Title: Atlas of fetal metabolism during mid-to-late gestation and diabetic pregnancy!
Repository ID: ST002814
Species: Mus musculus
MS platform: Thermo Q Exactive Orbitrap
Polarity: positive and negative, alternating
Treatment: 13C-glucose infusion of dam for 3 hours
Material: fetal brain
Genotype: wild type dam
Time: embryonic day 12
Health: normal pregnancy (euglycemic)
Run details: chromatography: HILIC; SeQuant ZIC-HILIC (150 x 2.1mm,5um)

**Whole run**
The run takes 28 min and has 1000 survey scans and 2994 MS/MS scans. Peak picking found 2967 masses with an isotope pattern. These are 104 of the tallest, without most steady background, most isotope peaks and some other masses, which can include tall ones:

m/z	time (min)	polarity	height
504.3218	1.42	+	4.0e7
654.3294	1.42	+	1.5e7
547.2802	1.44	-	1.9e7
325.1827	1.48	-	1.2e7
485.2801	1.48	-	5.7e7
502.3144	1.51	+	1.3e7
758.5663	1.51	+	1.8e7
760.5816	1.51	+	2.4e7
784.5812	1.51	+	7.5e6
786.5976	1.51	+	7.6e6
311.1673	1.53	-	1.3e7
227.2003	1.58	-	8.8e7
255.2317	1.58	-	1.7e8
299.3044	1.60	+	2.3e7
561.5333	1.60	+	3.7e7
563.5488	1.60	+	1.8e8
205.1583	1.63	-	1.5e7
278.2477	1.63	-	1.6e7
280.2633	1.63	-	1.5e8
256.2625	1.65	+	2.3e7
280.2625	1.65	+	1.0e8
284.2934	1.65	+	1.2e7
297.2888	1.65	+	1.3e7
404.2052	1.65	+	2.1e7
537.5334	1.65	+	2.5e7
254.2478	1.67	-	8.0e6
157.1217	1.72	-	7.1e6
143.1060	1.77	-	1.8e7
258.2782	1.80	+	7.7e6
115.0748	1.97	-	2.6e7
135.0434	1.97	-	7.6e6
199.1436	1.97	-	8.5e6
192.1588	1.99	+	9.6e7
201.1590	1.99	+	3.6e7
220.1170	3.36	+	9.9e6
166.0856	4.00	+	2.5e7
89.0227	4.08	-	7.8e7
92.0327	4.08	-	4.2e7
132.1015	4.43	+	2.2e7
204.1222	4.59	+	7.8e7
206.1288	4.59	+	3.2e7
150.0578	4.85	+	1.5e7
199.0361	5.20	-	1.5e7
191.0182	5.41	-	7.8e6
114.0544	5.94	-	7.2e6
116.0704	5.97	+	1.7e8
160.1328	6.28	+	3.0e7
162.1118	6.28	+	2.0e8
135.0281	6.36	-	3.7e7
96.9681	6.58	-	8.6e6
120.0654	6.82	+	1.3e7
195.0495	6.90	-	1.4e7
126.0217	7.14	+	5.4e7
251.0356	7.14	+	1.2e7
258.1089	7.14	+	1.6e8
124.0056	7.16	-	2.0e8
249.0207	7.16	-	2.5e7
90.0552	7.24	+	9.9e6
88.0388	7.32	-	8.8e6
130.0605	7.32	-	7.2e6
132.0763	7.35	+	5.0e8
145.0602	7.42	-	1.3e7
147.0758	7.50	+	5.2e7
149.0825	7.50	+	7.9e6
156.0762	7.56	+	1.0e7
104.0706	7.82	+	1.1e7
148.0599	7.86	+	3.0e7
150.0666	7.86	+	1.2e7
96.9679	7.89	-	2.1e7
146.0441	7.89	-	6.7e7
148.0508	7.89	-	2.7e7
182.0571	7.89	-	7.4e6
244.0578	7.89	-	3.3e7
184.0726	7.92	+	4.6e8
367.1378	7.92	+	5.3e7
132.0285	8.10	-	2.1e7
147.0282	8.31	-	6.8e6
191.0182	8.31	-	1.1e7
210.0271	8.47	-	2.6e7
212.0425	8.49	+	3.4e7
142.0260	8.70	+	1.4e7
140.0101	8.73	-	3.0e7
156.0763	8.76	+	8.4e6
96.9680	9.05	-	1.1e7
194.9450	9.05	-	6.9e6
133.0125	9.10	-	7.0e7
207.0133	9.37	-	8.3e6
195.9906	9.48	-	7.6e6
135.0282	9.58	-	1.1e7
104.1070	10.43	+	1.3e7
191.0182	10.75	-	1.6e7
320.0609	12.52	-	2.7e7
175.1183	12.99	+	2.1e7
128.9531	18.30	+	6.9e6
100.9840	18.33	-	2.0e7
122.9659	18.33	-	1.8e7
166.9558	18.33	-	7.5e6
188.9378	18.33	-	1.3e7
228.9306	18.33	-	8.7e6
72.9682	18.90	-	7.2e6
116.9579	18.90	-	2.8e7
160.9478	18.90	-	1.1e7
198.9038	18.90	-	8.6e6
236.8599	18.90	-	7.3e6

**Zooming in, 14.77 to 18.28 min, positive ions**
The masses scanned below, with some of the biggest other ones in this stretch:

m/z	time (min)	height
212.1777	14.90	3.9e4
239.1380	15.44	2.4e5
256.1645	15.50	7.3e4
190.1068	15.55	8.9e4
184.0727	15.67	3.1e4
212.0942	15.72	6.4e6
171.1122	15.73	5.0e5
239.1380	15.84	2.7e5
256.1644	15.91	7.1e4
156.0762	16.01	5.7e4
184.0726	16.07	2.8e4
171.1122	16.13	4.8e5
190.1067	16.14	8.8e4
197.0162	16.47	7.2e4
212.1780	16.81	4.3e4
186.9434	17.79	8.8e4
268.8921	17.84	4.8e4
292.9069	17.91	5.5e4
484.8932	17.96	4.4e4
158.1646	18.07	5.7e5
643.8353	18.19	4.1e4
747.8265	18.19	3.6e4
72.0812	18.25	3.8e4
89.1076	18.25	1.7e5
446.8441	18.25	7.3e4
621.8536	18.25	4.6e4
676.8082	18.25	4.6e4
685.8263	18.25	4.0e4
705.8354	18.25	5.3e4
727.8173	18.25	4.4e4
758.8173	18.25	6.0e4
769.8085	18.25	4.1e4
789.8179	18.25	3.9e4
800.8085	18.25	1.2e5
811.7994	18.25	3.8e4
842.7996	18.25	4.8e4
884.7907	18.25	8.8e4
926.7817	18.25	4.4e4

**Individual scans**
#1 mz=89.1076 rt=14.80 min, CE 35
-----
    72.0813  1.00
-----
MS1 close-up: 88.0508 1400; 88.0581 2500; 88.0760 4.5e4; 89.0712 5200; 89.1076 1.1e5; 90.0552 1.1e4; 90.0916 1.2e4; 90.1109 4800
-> Ion formula C4H13N2+; adduct and structure open. (p = 1.00). Likely class: Organonitrogen compounds.
Structure candidates for C4H12N2 [M+H]+, most likely first:
  Putrescine, NCCCCN: 0.11
  1,1-Dimethylethylenediamine, CN(C)CCN: 0.03
  other: 0.86
Fragment ions:
  72.0813 C4H10N+ (NH3 lost)

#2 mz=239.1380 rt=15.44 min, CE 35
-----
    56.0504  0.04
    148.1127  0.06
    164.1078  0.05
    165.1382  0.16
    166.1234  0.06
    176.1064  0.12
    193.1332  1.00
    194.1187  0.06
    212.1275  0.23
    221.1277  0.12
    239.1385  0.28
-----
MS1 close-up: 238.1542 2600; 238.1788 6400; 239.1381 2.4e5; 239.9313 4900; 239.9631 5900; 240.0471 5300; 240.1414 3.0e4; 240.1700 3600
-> Ion formula C12H19N2O3+; adduct and structure open. (p = 0.98). Likely class: Carboxylic acids and derivatives.
Fragment ions:
  239.1385 precursor
  221.1277 C12H17N2O2+ (H2O lost)
  212.1275 C11H18NO3+ (HCN lost)
  193.1332 C11H17N2O+ (CH2O2 lost)
  176.1064 C11H14NO+ (CH5NO2 lost)
  166.1234 C10H16NO+ (C2H3NO2 lost)
  165.1382 C10H17N2+ (C2H2O3 lost)
  148.1127 C10H14N+ (C2H5NO3 lost)

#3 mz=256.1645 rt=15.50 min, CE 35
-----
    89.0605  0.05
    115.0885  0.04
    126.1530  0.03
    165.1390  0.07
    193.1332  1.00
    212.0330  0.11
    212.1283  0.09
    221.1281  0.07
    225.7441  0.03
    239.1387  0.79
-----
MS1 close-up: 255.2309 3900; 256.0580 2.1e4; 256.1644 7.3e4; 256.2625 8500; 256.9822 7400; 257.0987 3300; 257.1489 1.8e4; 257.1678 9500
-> C12H22N3O3+; most likely C12H18N2O3 as [M+NH4]+. No structure assigned. (p = 0.94).
Fragment ions:
  239.1387 C12H19N2O3+ (NH3 lost)
  221.1281 C12H17N2O2+ (H2O + NH3 lost)
  212.1283 C11H18NO3+ (CH4N2 lost)
  193.1332 C11H17N2O+ (CH5NO2 lost)
  165.1390 C10H17N2+ (C2H5NO3 lost)

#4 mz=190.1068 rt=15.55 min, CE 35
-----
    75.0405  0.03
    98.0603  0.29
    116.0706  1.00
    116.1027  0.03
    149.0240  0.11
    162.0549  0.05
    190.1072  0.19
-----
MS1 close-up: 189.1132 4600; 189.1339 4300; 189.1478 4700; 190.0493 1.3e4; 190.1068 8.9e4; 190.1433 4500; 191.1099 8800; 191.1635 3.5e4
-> Ion formula C8H16NO4+; adduct and structure open. (p = 1.00). Likely class: Carboxylic acids and derivatives.
Fragment ions:
  190.1072 precursor
  116.0706 C5H10NO2+ (C3H6O2 lost)
  98.0603 C5H8NO+ (C3H8O3 lost)

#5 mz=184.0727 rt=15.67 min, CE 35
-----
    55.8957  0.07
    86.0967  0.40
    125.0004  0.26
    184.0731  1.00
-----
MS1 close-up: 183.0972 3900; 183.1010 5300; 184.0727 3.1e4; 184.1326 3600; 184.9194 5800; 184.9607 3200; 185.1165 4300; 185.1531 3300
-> Ion formula C5H15NO4P+; adduct and structure open. (p = 0.92). Likely class: Organic phosphoric acids and derivatives.
Fragment ions:
  184.0731 precursor
  125.0004 C2H6O4P+ (C3H9N lost)
  86.0967 C5H12N+ (H3PO4 lost)

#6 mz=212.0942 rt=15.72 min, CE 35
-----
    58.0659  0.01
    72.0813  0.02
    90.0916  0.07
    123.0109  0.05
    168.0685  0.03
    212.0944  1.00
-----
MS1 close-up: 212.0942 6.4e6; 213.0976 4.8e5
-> Ion formula C7H18NO4S+; adduct and structure open. (p = 1.00). Likely class: Organic sulfonic acids and derivatives.
Fragment ions:
  212.0944 precursor
  168.0685 C5H14NO3S+ (C2H4O lost)
  123.0109 C3H7O3S+ (C4H11NO lost)
  90.0916 C4H12NO+
  72.0813 C4H10N+
  58.0659 C3H8N+

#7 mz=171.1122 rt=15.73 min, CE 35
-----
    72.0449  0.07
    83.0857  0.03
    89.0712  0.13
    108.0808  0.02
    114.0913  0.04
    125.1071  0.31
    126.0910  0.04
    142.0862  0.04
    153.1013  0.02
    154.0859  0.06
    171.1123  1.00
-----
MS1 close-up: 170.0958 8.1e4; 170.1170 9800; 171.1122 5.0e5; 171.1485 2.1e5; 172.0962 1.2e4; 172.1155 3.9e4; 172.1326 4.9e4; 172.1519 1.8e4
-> Ion formula C8H15N2O2+; adduct and structure open. (p = 0.99).
Structure candidates for C8H14N2O2 [M+H]+, most likely first:
  1,5-diazecane-2,6-dione, O=C1CCCCNC(=O)CCN1: 0.10
  other: 0.90
Fragment ions:
  171.1123 precursor
  154.0859 C8H12NO2+ (NH3 lost)
  153.1013 C8H13N2O+ (H2O lost)
  142.0862 C7H12NO2+ (CH3N lost)
  126.0910 C7H12NO+ (CH3NO lost)
  125.1071 C7H13N2+ (CH2O2 lost)
  114.0913 C6H12NO+ (C2H3NO lost)
  108.0808 C7H10N+ (CH5NO2 lost)
  89.0712 C3H9N2O+ (C5H6O lost)
  83.0857 C6H11+ (C2H4N2O2 lost)
  72.0449 C3H6NO+ (C5H9NO lost)

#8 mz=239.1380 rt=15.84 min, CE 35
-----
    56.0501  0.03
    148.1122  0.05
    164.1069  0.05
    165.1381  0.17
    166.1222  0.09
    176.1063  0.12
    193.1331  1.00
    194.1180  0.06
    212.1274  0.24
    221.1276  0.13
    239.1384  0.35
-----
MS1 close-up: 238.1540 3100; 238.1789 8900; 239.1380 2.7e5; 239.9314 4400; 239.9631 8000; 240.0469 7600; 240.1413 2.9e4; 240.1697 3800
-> Ion formula C12H19N2O3+; adduct and structure open. (p = 0.98). Likely class: Carboxylic acids and derivatives.
Fragment ions:
  239.1384 precursor
  221.1276 C12H17N2O2+ (H2O lost)
  212.1274 C11H18NO3+ (HCN lost)
  194.1180 C11H16NO2+ (CH3NO lost)
  193.1331 C11H17N2O+ (CH2O2 lost)
  176.1063 C11H14NO+ (CH5NO2 lost)
  166.1222 C10H16NO+ (C2H3NO2 lost)
  165.1381 C10H17N2+ (C2H2O3 lost)
  164.1069 C10H14NO+ (C2H5NO2 lost)
  148.1122 C10H14N+ (C2H5NO3 lost)

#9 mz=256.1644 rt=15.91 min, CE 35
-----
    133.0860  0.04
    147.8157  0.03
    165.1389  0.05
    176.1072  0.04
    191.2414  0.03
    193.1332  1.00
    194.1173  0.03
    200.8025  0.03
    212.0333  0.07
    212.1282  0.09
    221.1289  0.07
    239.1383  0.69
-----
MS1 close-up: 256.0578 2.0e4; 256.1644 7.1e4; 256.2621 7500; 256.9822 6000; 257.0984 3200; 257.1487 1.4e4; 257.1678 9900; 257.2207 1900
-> C12H22N3O3+; most likely C12H18N2O3 as [M+NH4]+. No structure assigned. (p = 0.93).
Fragment ions:
  239.1383 C12H19N2O3+ (NH3 lost)
  221.1289 C12H17N2O2+ (H2O + NH3 lost)
  212.1282 C11H18NO3+ (CH4N2 lost)
  193.1332 C11H17N2O+ (CH5NO2 lost)
  176.1072 C11H14NO+
  165.1389 C10H17N2+ (C2H5NO3 lost)

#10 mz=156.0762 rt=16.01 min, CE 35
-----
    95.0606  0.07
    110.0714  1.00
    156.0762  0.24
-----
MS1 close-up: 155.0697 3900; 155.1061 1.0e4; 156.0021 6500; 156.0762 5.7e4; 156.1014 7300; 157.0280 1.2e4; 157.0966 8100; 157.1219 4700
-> Best structure, with high confidence: histidine, NC(Cc1c[nH]cn1)C(=O)O (C6H9N3O2, [M+H]+). (p = 0.95). Likely class: Carboxylic acids and derivatives.
Structure candidates for C6H9N3O2 [M+H]+, most likely first:
  histidine, NC(Cc1c[nH]cn1)C(=O)O: 0.95
  other: 0.05
Fragment ions:
  156.0762 precursor
  110.0714 C5H8N3+ histidine immonium
  95.0606 C5H7N2+ (CH3NO2 lost)

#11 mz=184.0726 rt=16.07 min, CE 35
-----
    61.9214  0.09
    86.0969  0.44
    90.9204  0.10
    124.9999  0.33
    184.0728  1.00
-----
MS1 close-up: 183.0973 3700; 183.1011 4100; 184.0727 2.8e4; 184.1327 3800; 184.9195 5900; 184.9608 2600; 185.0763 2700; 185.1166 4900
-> Ion formula C5H15NO4P+; adduct and structure open. (p = 0.92). Likely class: Organic phosphoric acids and derivatives.
Fragment ions:
  184.0728 precursor
  124.9999 C2H6O4P+ (C3H9N lost)
  86.0969 C5H12N+ (H3PO4 lost)

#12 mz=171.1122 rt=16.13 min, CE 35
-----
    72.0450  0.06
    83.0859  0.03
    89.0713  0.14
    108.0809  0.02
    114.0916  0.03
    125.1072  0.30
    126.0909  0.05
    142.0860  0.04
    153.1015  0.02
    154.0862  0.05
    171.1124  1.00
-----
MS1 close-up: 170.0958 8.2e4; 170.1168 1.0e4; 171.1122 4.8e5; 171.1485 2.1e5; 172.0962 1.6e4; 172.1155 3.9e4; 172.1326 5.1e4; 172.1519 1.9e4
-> Ion formula C8H15N2O2+; adduct and structure open. (p = 0.99).
Structure candidates for C8H14N2O2 [M+H]+, most likely first:
  1,5-diazecane-2,6-dione, O=C1CCCCNC(=O)CCN1: 0.10
  other: 0.90
Fragment ions:
  171.1124 precursor
  154.0862 C8H12NO2+ (NH3 lost)
  153.1015 C8H13N2O+ (H2O lost)
  142.0860 C7H12NO2+ (CH3N lost)
  126.0909 C7H12NO+ (CH3NO lost)
  125.1072 C7H13N2+ (CH2O2 lost)
  114.0916 C6H12NO+ (C2H3NO lost)
  108.0809 C7H10N+ (CH5NO2 lost)
  89.0713 C3H9N2O+ (C5H6O lost)
  83.0859 C6H11+ (C2H4N2O2 lost)
  72.0450 C3H6NO+ (C5H9NO lost)

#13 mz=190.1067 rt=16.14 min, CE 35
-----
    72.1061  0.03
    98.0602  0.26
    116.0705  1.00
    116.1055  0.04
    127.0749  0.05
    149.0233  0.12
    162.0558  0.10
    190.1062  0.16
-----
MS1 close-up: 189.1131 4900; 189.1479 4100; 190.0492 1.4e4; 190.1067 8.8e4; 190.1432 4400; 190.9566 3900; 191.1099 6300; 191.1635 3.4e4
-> Ion formula C8H16NO4+; adduct and structure open. (p = 1.00). Likely class: Carboxylic acids and derivatives.
Fragment ions:
  190.1062 precursor
  127.0749 C7H11O2+ (CH5NO2 lost)
  116.0705 C5H10NO2+ (C3H6O2 lost)
  98.0602 C5H8NO+ (C3H8O3 lost)

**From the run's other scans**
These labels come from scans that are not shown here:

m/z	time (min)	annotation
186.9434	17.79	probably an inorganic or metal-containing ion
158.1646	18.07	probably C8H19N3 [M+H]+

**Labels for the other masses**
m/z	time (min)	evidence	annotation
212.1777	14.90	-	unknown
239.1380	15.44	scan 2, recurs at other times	C12H19N2O3+ (perhaps background, or a peak's tail)
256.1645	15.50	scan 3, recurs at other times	probably C12H18N2O3 [M+NH4]+ (perhaps background, or a peak's tail)
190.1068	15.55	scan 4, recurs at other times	C8H16NO4+ (perhaps background, or a peak's tail)
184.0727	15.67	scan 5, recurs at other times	C5H15NO4P+ (perhaps background, or a peak's tail)
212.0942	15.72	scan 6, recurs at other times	C7H18NO4S+ (perhaps background, or a peak's tail)
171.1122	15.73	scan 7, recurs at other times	C8H15N2O2+ (perhaps background, or a peak's tail)
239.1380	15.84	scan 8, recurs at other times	C12H19N2O3+ (perhaps background, or a peak's tail)
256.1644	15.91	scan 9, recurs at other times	probably C12H18N2O3 [M+NH4]+ (perhaps background, or a peak's tail)
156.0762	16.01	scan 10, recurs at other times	histidine, C6H9N3O2 [M+H]+ (perhaps background, or a peak's tail)
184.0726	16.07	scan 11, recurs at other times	C5H15NO4P+ (perhaps background, or a peak's tail)
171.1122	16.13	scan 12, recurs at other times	C8H15N2O2+ (perhaps background, or a peak's tail)
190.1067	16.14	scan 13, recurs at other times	C8H16NO4+ (perhaps background, or a peak's tail)
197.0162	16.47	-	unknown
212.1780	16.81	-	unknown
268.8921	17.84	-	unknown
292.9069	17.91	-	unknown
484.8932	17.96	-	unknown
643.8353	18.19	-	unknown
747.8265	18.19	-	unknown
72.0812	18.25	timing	probably an in-source fragment of the molecule that gives 89.1076 (C4H13N2+)
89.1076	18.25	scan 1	C4H13N2+
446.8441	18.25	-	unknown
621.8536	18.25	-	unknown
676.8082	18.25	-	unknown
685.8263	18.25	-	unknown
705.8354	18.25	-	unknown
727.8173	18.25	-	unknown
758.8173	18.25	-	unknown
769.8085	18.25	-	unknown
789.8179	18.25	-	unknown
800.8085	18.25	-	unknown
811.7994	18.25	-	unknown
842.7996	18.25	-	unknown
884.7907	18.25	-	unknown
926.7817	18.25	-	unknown